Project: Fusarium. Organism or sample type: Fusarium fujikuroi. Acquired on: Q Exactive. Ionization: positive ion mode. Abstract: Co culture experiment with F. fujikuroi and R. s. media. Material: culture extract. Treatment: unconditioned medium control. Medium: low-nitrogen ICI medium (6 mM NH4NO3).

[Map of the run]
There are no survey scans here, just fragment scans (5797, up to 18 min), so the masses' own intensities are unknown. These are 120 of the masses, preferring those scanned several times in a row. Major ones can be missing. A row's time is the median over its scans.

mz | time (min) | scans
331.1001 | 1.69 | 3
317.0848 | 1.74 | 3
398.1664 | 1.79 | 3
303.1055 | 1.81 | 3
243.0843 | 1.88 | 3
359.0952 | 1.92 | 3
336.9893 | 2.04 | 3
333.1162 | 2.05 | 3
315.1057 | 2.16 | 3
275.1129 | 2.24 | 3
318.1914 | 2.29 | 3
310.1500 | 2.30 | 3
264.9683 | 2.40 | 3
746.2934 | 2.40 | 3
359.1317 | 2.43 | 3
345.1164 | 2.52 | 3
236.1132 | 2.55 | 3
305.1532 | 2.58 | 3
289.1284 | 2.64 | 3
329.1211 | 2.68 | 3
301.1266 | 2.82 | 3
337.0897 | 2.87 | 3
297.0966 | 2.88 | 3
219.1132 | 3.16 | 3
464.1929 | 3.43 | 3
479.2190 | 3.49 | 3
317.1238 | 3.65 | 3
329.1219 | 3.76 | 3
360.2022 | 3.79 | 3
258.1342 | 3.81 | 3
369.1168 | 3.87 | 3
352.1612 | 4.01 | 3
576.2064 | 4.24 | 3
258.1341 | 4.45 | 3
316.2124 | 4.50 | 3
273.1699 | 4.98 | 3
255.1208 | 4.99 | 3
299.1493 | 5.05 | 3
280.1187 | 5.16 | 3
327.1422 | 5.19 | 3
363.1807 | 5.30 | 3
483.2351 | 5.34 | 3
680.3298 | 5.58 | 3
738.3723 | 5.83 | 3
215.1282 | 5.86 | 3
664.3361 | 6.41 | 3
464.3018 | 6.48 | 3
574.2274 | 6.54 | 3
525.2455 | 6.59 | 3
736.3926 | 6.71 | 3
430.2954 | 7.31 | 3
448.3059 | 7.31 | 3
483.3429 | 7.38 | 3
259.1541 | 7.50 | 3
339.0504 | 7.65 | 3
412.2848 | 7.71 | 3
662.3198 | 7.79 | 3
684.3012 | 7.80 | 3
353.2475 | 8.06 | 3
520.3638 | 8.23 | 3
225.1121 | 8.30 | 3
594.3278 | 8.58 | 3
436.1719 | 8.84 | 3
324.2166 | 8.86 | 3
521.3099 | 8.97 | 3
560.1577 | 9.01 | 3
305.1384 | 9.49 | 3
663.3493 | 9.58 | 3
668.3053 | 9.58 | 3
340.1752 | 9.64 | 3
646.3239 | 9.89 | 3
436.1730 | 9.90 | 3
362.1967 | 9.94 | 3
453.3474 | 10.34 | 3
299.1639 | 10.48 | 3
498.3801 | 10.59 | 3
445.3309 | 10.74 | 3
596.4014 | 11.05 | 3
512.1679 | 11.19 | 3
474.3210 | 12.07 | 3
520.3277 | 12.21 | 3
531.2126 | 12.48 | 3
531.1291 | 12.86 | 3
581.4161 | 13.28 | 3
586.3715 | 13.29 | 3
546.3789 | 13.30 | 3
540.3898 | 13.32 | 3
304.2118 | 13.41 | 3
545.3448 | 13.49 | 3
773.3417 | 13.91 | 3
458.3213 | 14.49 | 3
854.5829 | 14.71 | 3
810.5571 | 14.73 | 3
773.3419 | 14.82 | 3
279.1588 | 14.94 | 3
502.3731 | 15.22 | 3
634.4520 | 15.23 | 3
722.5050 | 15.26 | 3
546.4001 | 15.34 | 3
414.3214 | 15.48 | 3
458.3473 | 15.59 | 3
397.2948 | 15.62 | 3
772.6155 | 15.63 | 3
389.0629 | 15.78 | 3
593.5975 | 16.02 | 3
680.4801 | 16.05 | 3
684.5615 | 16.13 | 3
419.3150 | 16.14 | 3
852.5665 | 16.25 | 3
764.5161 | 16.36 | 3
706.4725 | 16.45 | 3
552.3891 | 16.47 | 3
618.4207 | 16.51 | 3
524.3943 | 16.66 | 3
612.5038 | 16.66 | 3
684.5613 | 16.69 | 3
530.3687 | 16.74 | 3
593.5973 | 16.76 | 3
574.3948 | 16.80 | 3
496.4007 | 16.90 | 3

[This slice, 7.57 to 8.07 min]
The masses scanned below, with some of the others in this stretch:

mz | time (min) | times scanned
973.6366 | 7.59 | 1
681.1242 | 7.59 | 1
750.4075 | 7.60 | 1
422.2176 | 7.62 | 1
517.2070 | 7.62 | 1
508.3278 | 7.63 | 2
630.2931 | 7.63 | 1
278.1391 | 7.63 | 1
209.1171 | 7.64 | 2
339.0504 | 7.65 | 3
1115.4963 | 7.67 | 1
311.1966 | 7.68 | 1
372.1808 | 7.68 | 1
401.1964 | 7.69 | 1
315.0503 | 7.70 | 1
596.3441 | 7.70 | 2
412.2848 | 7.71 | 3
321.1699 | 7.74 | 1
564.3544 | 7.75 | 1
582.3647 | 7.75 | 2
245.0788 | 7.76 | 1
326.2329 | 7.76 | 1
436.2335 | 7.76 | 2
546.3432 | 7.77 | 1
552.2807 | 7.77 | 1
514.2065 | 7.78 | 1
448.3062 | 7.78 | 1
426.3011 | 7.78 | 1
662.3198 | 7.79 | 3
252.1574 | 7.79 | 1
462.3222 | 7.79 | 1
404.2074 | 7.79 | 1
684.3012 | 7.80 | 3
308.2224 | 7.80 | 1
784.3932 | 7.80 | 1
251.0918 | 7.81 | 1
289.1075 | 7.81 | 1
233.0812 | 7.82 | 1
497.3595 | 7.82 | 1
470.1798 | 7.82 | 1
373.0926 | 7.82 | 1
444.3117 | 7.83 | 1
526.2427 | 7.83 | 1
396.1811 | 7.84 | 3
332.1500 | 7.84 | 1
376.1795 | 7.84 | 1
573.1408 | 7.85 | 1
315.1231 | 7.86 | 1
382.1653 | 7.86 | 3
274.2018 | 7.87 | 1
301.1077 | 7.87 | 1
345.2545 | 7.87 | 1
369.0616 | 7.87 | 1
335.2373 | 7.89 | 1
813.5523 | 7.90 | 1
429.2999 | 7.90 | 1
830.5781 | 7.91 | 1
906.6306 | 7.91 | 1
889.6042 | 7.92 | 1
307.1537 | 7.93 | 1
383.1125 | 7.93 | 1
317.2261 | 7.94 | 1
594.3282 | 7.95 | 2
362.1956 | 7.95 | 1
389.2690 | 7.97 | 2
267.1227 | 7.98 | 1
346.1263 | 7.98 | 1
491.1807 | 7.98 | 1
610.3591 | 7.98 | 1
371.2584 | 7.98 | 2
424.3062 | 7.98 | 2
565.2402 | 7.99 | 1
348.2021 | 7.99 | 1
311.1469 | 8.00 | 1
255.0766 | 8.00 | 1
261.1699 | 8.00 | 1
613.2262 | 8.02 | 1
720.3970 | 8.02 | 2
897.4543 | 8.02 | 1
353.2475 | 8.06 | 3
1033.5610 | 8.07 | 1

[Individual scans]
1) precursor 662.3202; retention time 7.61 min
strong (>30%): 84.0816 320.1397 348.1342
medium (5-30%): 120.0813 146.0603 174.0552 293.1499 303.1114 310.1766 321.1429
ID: Best ion formula, uncertain: C35H44N5O8+. Estimated probability 0.79.
Peaks:
348.1342 = C20H18N3O3+
320.1397 = C19H18N3O2+
310.1766 = C15H24N3O4+
293.1499 = C15H21N2O4+
174.0552 = C10H8NO2+
146.0603 = C9H8NO+
120.0813 = C8H10N+
84.0816 = C5H10N+

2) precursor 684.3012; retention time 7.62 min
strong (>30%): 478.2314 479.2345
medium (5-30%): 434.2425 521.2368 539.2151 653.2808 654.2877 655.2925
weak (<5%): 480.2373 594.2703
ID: Best ion formula, uncertain: C35H43N5NaO8+. This ion alone may not settle the call. Estimated probability 0.77.
Peaks:
653.2808 = C34H40N5NaO7+•

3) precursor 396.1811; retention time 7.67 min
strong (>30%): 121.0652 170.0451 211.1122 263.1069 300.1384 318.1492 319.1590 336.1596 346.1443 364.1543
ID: The ion is C23H26NO5+. Estimated probability 0.98.
Peaks:
364.1543 = C22H22NO4+ (loss of CH4O)
346.1443 = C22H20NO3+
336.1596 = C21H22NO3+ (loss of C2H4O2)
319.1590 = C21H21NO2+•
318.1492 = C21H20NO2+ (loss of C2H6O3)
300.1384 = C21H18NO+
263.1069 = C18H15O2+
211.1122 = C15H15O+
170.0451 = C7H8NO4+
121.0652 = C8H9O+

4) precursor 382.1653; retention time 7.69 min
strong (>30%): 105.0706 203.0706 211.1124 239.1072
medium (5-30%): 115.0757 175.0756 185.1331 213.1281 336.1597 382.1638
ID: Best ion formula, uncertain: C22H24NO5+. Estimated probability 0.82.
Peaks:
382.1638 = C22H24NO5+ precursor
336.1597 = C21H22NO3+ (loss of CH2O2)
239.1072 = C16H15O2+
213.1281 = C15H17O+
211.1124 = C15H15O+
203.0706 = C12H11O3+
185.1331 = C14H17+
175.0756 = C11H11O2+
115.0757 = C6H11O2+
105.0706 = C8H9+

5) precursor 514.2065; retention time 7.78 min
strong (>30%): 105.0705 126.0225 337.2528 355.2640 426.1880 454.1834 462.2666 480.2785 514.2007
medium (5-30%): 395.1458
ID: Low-mass fragments fit 105.0705 C8H9+.

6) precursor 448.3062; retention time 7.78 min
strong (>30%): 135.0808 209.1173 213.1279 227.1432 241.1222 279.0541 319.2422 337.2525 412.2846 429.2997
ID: [M+H-H2O]+ of C26H43NO6; probably glycocholic acid, CC(CCC(=O)NCC(=O)O)C1CCC2C3C(O)CC4CC(O)CCC4(C)C3CC(O)C12C or a near isomer. Estimated probability 0.75. Likely class: Steroids and steroid derivatives.
Peaks:
412.2846 = C26H38NO3+ (loss of 2 H2O)
337.2525 = C24H33O+
319.2422 = C24H31+
241.1222 = C16H17O2+
227.1432 = C16H19O+
213.1279 = C15H17O+
209.1173 = C12H17O3+
135.0808 = C9H11O+

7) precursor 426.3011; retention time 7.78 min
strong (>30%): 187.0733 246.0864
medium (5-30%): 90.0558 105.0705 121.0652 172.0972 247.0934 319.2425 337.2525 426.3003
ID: Best ion formula, uncertain: C27H40NO3+. Possibly formed in the source. Much of the strong signal is not assigned to this ion.

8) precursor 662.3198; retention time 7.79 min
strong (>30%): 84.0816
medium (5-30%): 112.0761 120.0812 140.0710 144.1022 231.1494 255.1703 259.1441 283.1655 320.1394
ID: Best ion formula, uncertain: C35H44N5O8+. Estimated probability 0.77. Likely class: Carboxylic acids and derivatives.
Peaks:
320.1394 = C19H18N3O2+
283.1655 = C14H23N2O4+
259.1441 = C15H19N2O2+
255.1703 = C13H23N2O3+
231.1494 = C14H19N2O+
144.1022 = C7H14NO2+
140.0710 = C7H10NO2+
120.0812 = C8H10N+
112.0761 = C6H10NO+
84.0816 = C5H10N+

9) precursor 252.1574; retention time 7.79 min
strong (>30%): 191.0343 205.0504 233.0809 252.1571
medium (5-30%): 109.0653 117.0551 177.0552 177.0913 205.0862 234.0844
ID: The ion is C12H23NNaO3+. This ion alone may not settle the call. Much of the strong signal is not assigned to this ion.

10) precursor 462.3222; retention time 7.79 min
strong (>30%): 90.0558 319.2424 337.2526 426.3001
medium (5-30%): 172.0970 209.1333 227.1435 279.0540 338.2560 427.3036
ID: The ion is C27H44NO5+. Estimated probability 0.99. Likely class: Steroids and steroid derivatives.
Peaks:
426.3001 = C27H40NO3+ (loss of 2 H2O)
337.2526 = C24H33O+
319.2424 = C24H31+
227.1435 = C16H19O+
209.1333 = C16H17+
172.0970 = C8H14NO3+
90.0558 = C3H8NO2+

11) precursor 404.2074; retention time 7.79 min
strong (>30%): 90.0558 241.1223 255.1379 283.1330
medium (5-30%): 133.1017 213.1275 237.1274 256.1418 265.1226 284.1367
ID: Likely formula C22H29NO6 ([M+H]+, ion C22H30NO6+). Estimated probability 0.86.
Peaks:
283.1330 = C18H19O3+
255.1379 = C17H19O2+
241.1223 = C16H17O2+
237.1274 = C17H17O+
213.1275 = C15H17O+
133.1017 = C10H13+
90.0558 = C3H8NO2+

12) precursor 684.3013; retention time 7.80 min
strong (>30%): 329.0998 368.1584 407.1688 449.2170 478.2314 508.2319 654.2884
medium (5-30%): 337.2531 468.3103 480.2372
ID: Best ion formula, uncertain: C35H43N5NaO8+. This ion alone may not settle the call. Estimated probability 0.76.
Peaks:
654.2884 = C34H41N5NaO7+ (loss of CH2O)

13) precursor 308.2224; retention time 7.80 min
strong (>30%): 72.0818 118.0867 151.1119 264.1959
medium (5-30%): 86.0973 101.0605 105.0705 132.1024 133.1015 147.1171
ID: Likely formula C18H29NO3 ([M+H]+, ion C18H30NO3+). Estimated probability 0.84. Likely class: Carboxylic acids and derivatives.
Peaks:
264.1959 = C16H26NO2+ (loss of C2H4O)
151.1119 = C10H15O+
147.1171 = C11H15+
133.1015 = C10H13+
132.1024 = C6H14NO2+
118.0867 = C5H12NO2+
105.0705 = C8H9+
101.0605 = C5H9O2+
86.0973 = C5H12N+
72.0818 = C4H10N+

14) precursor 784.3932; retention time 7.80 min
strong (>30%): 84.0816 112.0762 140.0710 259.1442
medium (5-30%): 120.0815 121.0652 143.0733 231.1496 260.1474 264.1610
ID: Low-mass fragments fit 120.0815 C8H10N+, 84.0816 C5H10N+. Possible markers: 84.0816 (lysine or pipecolate immonium).

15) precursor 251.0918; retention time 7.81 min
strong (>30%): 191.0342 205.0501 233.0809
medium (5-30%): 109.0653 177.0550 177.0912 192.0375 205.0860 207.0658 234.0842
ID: Likely formula C13H14O5 ([M+H]+, ion C13H15O5+). Estimated probability 1.00. Likely class: Isocoumarins and derivatives.
Possible structures for C13H14O5 [M+H]+ (probability):
Citrinin, CC1=C2C(=COC(C)C2C)C(=O)C(C(=O)O)=C1O (0.29)
COc1cc(O)c2c(=O)oc(CC(C)O)cc2c1 (0.22)
other (0.49)
Peaks:
233.0809 = C13H13O4+ (loss of H2O)
207.0658 = C11H11O4+ (loss of C2H4O)
205.0860 = C12H13O3+ (loss of CH2O2)
205.0501 = C11H9O4+ (loss of C2H6O)
191.0342 = C10H7O4+ (loss of C3H8O)
177.0912 = C11H13O2+ (loss of C2H2O3)
177.0550 = C10H9O3+ (loss of C3H6O2)
109.0653 = C7H9O+

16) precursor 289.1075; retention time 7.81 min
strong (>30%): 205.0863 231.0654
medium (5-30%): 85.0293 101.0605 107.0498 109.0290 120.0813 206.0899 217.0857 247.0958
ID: Candidate ion formulas, none certain: C16H17O5+ 0.86. Top candidate: [M+H]+ of C16H16O5. Under C16H17O5+: assigned ions: 247.0958 C14H15O4+, 231.0654 C13H11O4+, 217.0857 C13H13O3+, 205.0863 C12H13O3+, 109.0290 C6H5O2+, 107.0498 C7H7O+, 101.0605 C5H9O2+, 85.0293 C4H5O2+.

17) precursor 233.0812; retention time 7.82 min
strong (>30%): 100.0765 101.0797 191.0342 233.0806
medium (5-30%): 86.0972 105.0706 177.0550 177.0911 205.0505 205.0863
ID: Appears at about the same time as scan 15, and the two masses fit one molecule, C13H14O5, as [M+H]+ there and [M+H-H2O]+ here. Without that clue: Precursor loses CO to 205.0863, C2H4 to 205.0505, C3H6 to 191.0342. Low-mass fragments fit 105.0706 C8H9+, 100.0765 C5H10NO+, 86.0972 C5H12N+. Possible markers: 86.0972 (leucine or isoleucine immonium).

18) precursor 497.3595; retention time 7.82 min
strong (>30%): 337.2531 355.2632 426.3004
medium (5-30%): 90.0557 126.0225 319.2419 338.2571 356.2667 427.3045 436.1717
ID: [M+NH4]+ of C27H45NO6; probably Ala-CA, CC(NC(=O)CCC(C)C1CCC2C3C(O)CC4CC(O)CCC4(C)C3CC(O)C12C)C(=O)O or a near isomer. Estimated probability 0.76. Likely class: Steroids and steroid derivatives.
Peaks:
426.3004 = C27H40NO3+
355.2632 = C24H35O2+
337.2531 = C24H33O+
319.2419 = C24H31+
90.0557 = C3H8NO2+

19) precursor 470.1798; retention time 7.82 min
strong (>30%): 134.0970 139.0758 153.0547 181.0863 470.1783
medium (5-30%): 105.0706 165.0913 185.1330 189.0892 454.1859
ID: Low-mass fragments fit 134.0970 C9H12N+, 105.0706 C8H9+.

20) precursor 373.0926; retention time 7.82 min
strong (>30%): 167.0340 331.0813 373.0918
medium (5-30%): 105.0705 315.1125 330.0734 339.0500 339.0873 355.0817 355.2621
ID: Level 4: C19H16O8 | [M+H]+.
Peaks:
373.0918 = C19H17O8+ precursor
355.0817 = C19H15O7+ (loss of H2O)
339.0500 = C18H11O7+
331.0813 = C17H15O7+ (loss of C2H2O)
330.0734 = C17H14O7+•
167.0340 = C8H7O4+
105.0705 = C8H9+

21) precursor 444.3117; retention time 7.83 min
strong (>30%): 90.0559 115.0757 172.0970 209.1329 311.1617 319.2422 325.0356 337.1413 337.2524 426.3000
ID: Comes out with scan 18, and the two masses fit one molecule, C27H45NO6, as [M+NH4]+ there and [M+H-2H2O]+ here. That would make the ion C27H42NO4+.
Peaks:
426.3000 = C27H40NO3+ (loss of H2O)
337.2524 = C24H33O+
319.2422 = C24H31+
209.1329 = C16H17+
172.0970 = C8H14NO3+
115.0757 = C6H11O2+
90.0559 = C3H8NO2+

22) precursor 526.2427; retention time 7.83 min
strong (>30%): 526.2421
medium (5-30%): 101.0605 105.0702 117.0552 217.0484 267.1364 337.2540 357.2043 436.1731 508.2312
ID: Low-mass fragments fit 117.0552 C5H9O3+, 105.0702 C8H9+, 101.0605 C5H9O2+. Candidate ion formulas, none certain: C27H37NNaO8+ 0.21.

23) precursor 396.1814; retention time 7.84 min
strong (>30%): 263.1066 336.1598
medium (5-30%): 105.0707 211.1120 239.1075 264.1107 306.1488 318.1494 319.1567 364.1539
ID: Likely formula C23H25NO5 ([M+H]+, ion C23H26NO5+). Estimated probability 0.78.
Peaks:
364.1539 = C22H22NO4+ (loss of CH4O)
336.1598 = C21H22NO3+ (loss of C2H4O2)
319.1567 = C18H23O5+ (loss of C5H3N)
318.1494 = C21H20NO2+ (loss of C2H6O3)
306.1488 = C20H20NO2+ (loss of C3H6O3)
263.1066 = C18H15O2+
239.1075 = C16H15O2+
211.1120 = C15H15O+
105.0707 = C8H9+

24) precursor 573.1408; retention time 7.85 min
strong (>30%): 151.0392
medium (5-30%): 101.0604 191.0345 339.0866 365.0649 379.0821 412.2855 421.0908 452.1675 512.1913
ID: Low-mass fragments fit 101.0604 C5H9O2+.

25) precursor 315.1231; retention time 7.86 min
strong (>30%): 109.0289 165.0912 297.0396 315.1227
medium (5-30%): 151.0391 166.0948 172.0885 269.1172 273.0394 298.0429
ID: Best ion formula, uncertain: C18H19O5+. This scan alone may not settle the call.

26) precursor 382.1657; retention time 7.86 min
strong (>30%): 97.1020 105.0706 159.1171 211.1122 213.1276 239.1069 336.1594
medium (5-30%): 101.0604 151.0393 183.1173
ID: Best ion formula, uncertain: C22H24NO5+. Estimated probability 0.82.
Peaks:
336.1594 = C21H22NO3+ (loss of CH2O2)
239.1069 = C16H15O2+
213.1276 = C15H17O+
211.1122 = C15H15O+
183.1173 = C14H15+
159.1171 = C12H15+
151.0393 = C8H7O3+
105.0706 = C8H9+
101.0604 = C5H9O2+
97.1020 = C7H13+

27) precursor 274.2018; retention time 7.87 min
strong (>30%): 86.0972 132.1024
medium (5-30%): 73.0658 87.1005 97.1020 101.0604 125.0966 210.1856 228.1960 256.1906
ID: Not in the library, but it fragments like 3-hydroxypentanoyl leucine (CCC(O)CC(=O)NC(CC(C)C)C(=O)O) offset by +42.0470 = +C3H6. Likely C14H27NO4, observed as [M+H]+. Treat the relationship as a lead only.
Peaks:
256.1906 = C14H26NO3+ (loss of H2O)
228.1960 = C13H26NO2+ (loss of CH2O2)
210.1856 = C13H24NO+ (loss of CH2O2 + H2O)
132.1024 = C6H14NO2+
125.0966 = C8H13O+
101.0604 = C5H9O2+
97.1020 = C7H13+
86.0972 = C5H12N+

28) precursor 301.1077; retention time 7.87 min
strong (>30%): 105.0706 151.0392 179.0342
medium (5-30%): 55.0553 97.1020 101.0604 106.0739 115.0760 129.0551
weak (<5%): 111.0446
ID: Candidate ion formulas, none certain: C17H17O5+ 0.72. Top candidate: [M+H]+ of C17H16O5. Under C17H17O5+: fragment formulas: 179.0342 C9H7O4+, 151.0392 C8H7O3+, 129.0551 C6H9O3+, 115.0760 C6H11O2+, 111.0446 C6H7O2+, 105.0706 C8H9+, 101.0604 C5H9O2+, 55.0553 C4H7+.

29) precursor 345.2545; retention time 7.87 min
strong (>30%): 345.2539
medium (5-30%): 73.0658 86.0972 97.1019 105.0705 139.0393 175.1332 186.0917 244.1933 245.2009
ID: Low-mass fragments fit 105.0705 C8H9+, 97.1019 C7H13+, 86.0972 C5H12N+, 73.0658 C4H9O+. Possible markers: 86.0972 (leucine or isoleucine immonium). Candidate ion formulas, none certain: C21H33N2O2+ 0.13.

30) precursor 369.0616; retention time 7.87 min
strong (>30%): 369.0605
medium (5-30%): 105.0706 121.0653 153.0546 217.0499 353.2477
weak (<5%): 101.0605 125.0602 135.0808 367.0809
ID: Low-mass fragments fit 105.0706 C8H9+, 101.0605 C5H9O2+. Candidate ion formulas, none certain: C16H17O8S+ 0.20.

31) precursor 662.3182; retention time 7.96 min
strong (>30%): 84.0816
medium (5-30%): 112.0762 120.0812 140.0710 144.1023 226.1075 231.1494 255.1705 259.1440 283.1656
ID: Best ion formula, uncertain: C35H44N5O8+. Estimated probability 0.77. Likely class: Carboxylic acids and derivatives.
Peaks:
283.1656 = C14H23N2O4+
259.1440 = C15H19N2O2+
255.1705 = C13H23N2O3+
231.1494 = C14H19N2O+
226.1075 = C11H16NO4+
144.1023 = C7H14NO2+
140.0710 = C7H10NO2+
120.0812 = C8H10N+
112.0762 = C6H10NO+
84.0816 = C5H10N+

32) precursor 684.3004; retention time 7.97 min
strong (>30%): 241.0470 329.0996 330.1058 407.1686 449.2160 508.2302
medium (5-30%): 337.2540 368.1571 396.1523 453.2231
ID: Best ion formula, uncertain: C35H43N5NaO8+. This ion alone may not settle the call. Estimated probability 0.76.
Peaks:
508.2302 = C27H35NNaO7+
337.2540 = C24H33O+

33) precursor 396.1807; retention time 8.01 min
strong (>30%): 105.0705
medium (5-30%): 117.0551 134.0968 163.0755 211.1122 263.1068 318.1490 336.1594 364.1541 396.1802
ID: The ion is C23H26NO5+. Estimated probability 0.99.
Peaks:
396.1802 = C23H26NO5+ precursor
364.1541 = C22H22NO4+ (loss of CH4O)
336.1594 = C21H22NO3+ (loss of C2H4O2)
318.1490 = C21H20NO2+ (loss of C2H6O3)
263.1068 = C18H15O2+
211.1122 = C15H15O+
163.0755 = C10H11O2+
134.0968 = C9H12N+
117.0551 = C5H9O3+
105.0705 = C8H9+

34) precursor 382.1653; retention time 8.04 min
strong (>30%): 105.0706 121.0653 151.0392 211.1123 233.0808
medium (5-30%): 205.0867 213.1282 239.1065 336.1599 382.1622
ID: The ion is C22H24NO5+. Estimated probability 0.97.
Peaks:
382.1622 = C22H24NO5+ precursor
336.1599 = C21H22NO3+ (loss of CH2O2)
239.1065 = C16H15O2+
233.0808 = C13H13O4+
213.1282 = C15H17O+
211.1123 = C15H15O+
205.0867 = C12H13O3+
151.0392 = C8H7O3+
121.0653 = C8H9O+
105.0706 = C8H9+

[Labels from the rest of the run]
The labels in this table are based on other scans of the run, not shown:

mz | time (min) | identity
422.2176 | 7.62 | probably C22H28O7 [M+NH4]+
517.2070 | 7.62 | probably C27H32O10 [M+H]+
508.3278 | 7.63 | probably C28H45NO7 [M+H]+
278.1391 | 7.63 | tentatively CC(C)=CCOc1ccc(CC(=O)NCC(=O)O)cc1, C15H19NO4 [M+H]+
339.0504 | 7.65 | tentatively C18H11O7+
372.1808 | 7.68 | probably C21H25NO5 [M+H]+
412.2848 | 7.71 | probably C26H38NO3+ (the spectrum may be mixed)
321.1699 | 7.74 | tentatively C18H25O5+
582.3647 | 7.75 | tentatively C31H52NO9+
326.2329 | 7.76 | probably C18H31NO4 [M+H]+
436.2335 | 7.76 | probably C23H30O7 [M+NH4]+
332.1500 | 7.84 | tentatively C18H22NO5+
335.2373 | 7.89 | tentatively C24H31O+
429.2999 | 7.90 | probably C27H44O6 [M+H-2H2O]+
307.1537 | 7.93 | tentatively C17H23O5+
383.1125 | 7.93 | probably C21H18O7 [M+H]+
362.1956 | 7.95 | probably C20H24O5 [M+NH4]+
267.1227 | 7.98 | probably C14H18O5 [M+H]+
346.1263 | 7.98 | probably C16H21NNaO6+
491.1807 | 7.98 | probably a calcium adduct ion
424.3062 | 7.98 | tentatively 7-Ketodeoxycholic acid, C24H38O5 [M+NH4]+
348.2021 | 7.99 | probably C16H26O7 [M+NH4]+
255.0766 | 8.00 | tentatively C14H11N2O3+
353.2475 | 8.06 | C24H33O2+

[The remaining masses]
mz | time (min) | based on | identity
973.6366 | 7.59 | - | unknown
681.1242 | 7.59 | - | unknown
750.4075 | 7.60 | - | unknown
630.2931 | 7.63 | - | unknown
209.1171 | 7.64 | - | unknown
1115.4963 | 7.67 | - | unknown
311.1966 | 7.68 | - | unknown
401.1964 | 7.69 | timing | probably [M+H-H2O]+ of the molecule that gives 436.2335 (C23H30O7)
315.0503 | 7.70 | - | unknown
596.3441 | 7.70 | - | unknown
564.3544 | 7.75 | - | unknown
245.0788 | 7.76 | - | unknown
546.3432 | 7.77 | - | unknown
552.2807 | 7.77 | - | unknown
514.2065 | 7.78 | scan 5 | unknown
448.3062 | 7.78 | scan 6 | likely glycocholic acid or an isomer, C26H43NO6 [M+H-H2O]+
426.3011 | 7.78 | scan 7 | tentatively C27H40NO3+ (the spectrum may be mixed)
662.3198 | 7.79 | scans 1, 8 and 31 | tentatively C35H44N5O8+
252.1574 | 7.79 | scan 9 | probably C12H23NNaO3+ (the spectrum may be mixed)
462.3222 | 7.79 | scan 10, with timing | probably [M+H-H2O]+ of the molecule that gives 497.3595 (likely Ala-CA or an isomer)
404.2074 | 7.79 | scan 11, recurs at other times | probably C22H29NO6 [M+H]+ (perhaps background, or a peak's tail)
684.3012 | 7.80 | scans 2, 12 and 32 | tentatively C35H43N5NaO8+
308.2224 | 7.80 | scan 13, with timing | probably [M+H-H2O]+ of the molecule that gives 326.2329 (C18H31NO4)
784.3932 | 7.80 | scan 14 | unknown
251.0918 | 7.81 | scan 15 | probably C13H14O5 [M+H]+
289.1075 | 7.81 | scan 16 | unknown
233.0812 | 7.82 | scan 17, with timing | probably [M+H-H2O]+ of the molecule that gives 251.0918 (C13H14O5)
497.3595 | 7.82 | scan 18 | likely Ala-CA or an isomer, C27H45NO6 [M+NH4]+
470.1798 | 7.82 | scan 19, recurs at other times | unknown (perhaps background, or a peak's tail)
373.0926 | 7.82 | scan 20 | probably C19H16O8 [M+H]+
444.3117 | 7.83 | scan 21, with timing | probably [M+H-2H2O]+ of the molecule that gives 497.3595 (likely Ala-CA or an isomer)
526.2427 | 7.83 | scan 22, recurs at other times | unknown (perhaps background, or a peak's tail)
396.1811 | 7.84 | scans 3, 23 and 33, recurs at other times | probably C23H25NO5 [M+H]+ (perhaps background, or a peak's tail)
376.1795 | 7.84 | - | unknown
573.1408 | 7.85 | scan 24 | unknown
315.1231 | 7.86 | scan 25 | tentatively C18H19O5+
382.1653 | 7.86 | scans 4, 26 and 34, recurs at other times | tentatively C22H24NO5+ (perhaps background, or a peak's tail)
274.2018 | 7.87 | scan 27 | probably C14H27NO4 [M+H]+
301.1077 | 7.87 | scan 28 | unknown
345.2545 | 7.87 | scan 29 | unknown
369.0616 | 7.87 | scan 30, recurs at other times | unknown (perhaps background, or a peak's tail)
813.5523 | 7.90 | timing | probably [2M+H]+ of the molecule that gives 424.3062 (tentatively 7-Ketodeoxycholic acid)
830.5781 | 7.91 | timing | probably [2M+NH4]+ of the molecule that gives 424.3062 (tentatively 7-Ketodeoxycholic acid)
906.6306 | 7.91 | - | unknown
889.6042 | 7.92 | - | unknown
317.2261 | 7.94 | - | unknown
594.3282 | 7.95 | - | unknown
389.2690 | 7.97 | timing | probably [M+H-H2O]+ of the molecule that gives 424.3062 (tentatively 7-Ketodeoxycholic acid)
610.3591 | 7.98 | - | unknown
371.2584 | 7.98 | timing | probably [M+H-2H2O]+ of the molecule that gives 424.3062 (tentatively 7-Ketodeoxycholic acid)
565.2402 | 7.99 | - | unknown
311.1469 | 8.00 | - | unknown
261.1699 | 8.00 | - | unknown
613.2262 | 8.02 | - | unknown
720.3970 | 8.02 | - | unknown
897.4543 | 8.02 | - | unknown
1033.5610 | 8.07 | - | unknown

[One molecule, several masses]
- At 7.76 min, 2 masses probably come from one molecule, C18H31NO4: 326.2329 [M+H]+ and 308.2224 [M+H-H2O]+.
- At 7.76 min, 2 masses probably come from one molecule, C23H30O7: 436.2335 [M+NH4]+ and 401.1964 [M+H-H2O]+.
- At 7.81 min, 2 masses probably come from one molecule, C13H14O5: 251.0918 [M+H]+ and 233.0812 [M+H-H2O]+.
- At 7.82 min, 3 masses probably come from one molecule, likely Ala-CA or an isomer (C27H45NO6): 497.3595 [M+NH4]+, 462.3222 [M+H-H2O]+ and 444.3117 [M+H-2H2O]+.
- At 7.98 min, 5 masses probably come from one molecule, tentatively 7-Ketodeoxycholic acid (C24H38O5): 424.3062 [M+NH4]+, 389.2690 [M+H-H2O]+, 371.2584 [M+H-2H2O]+, 813.5523 [2M+H]+ and 830.5781 [2M+NH4]+.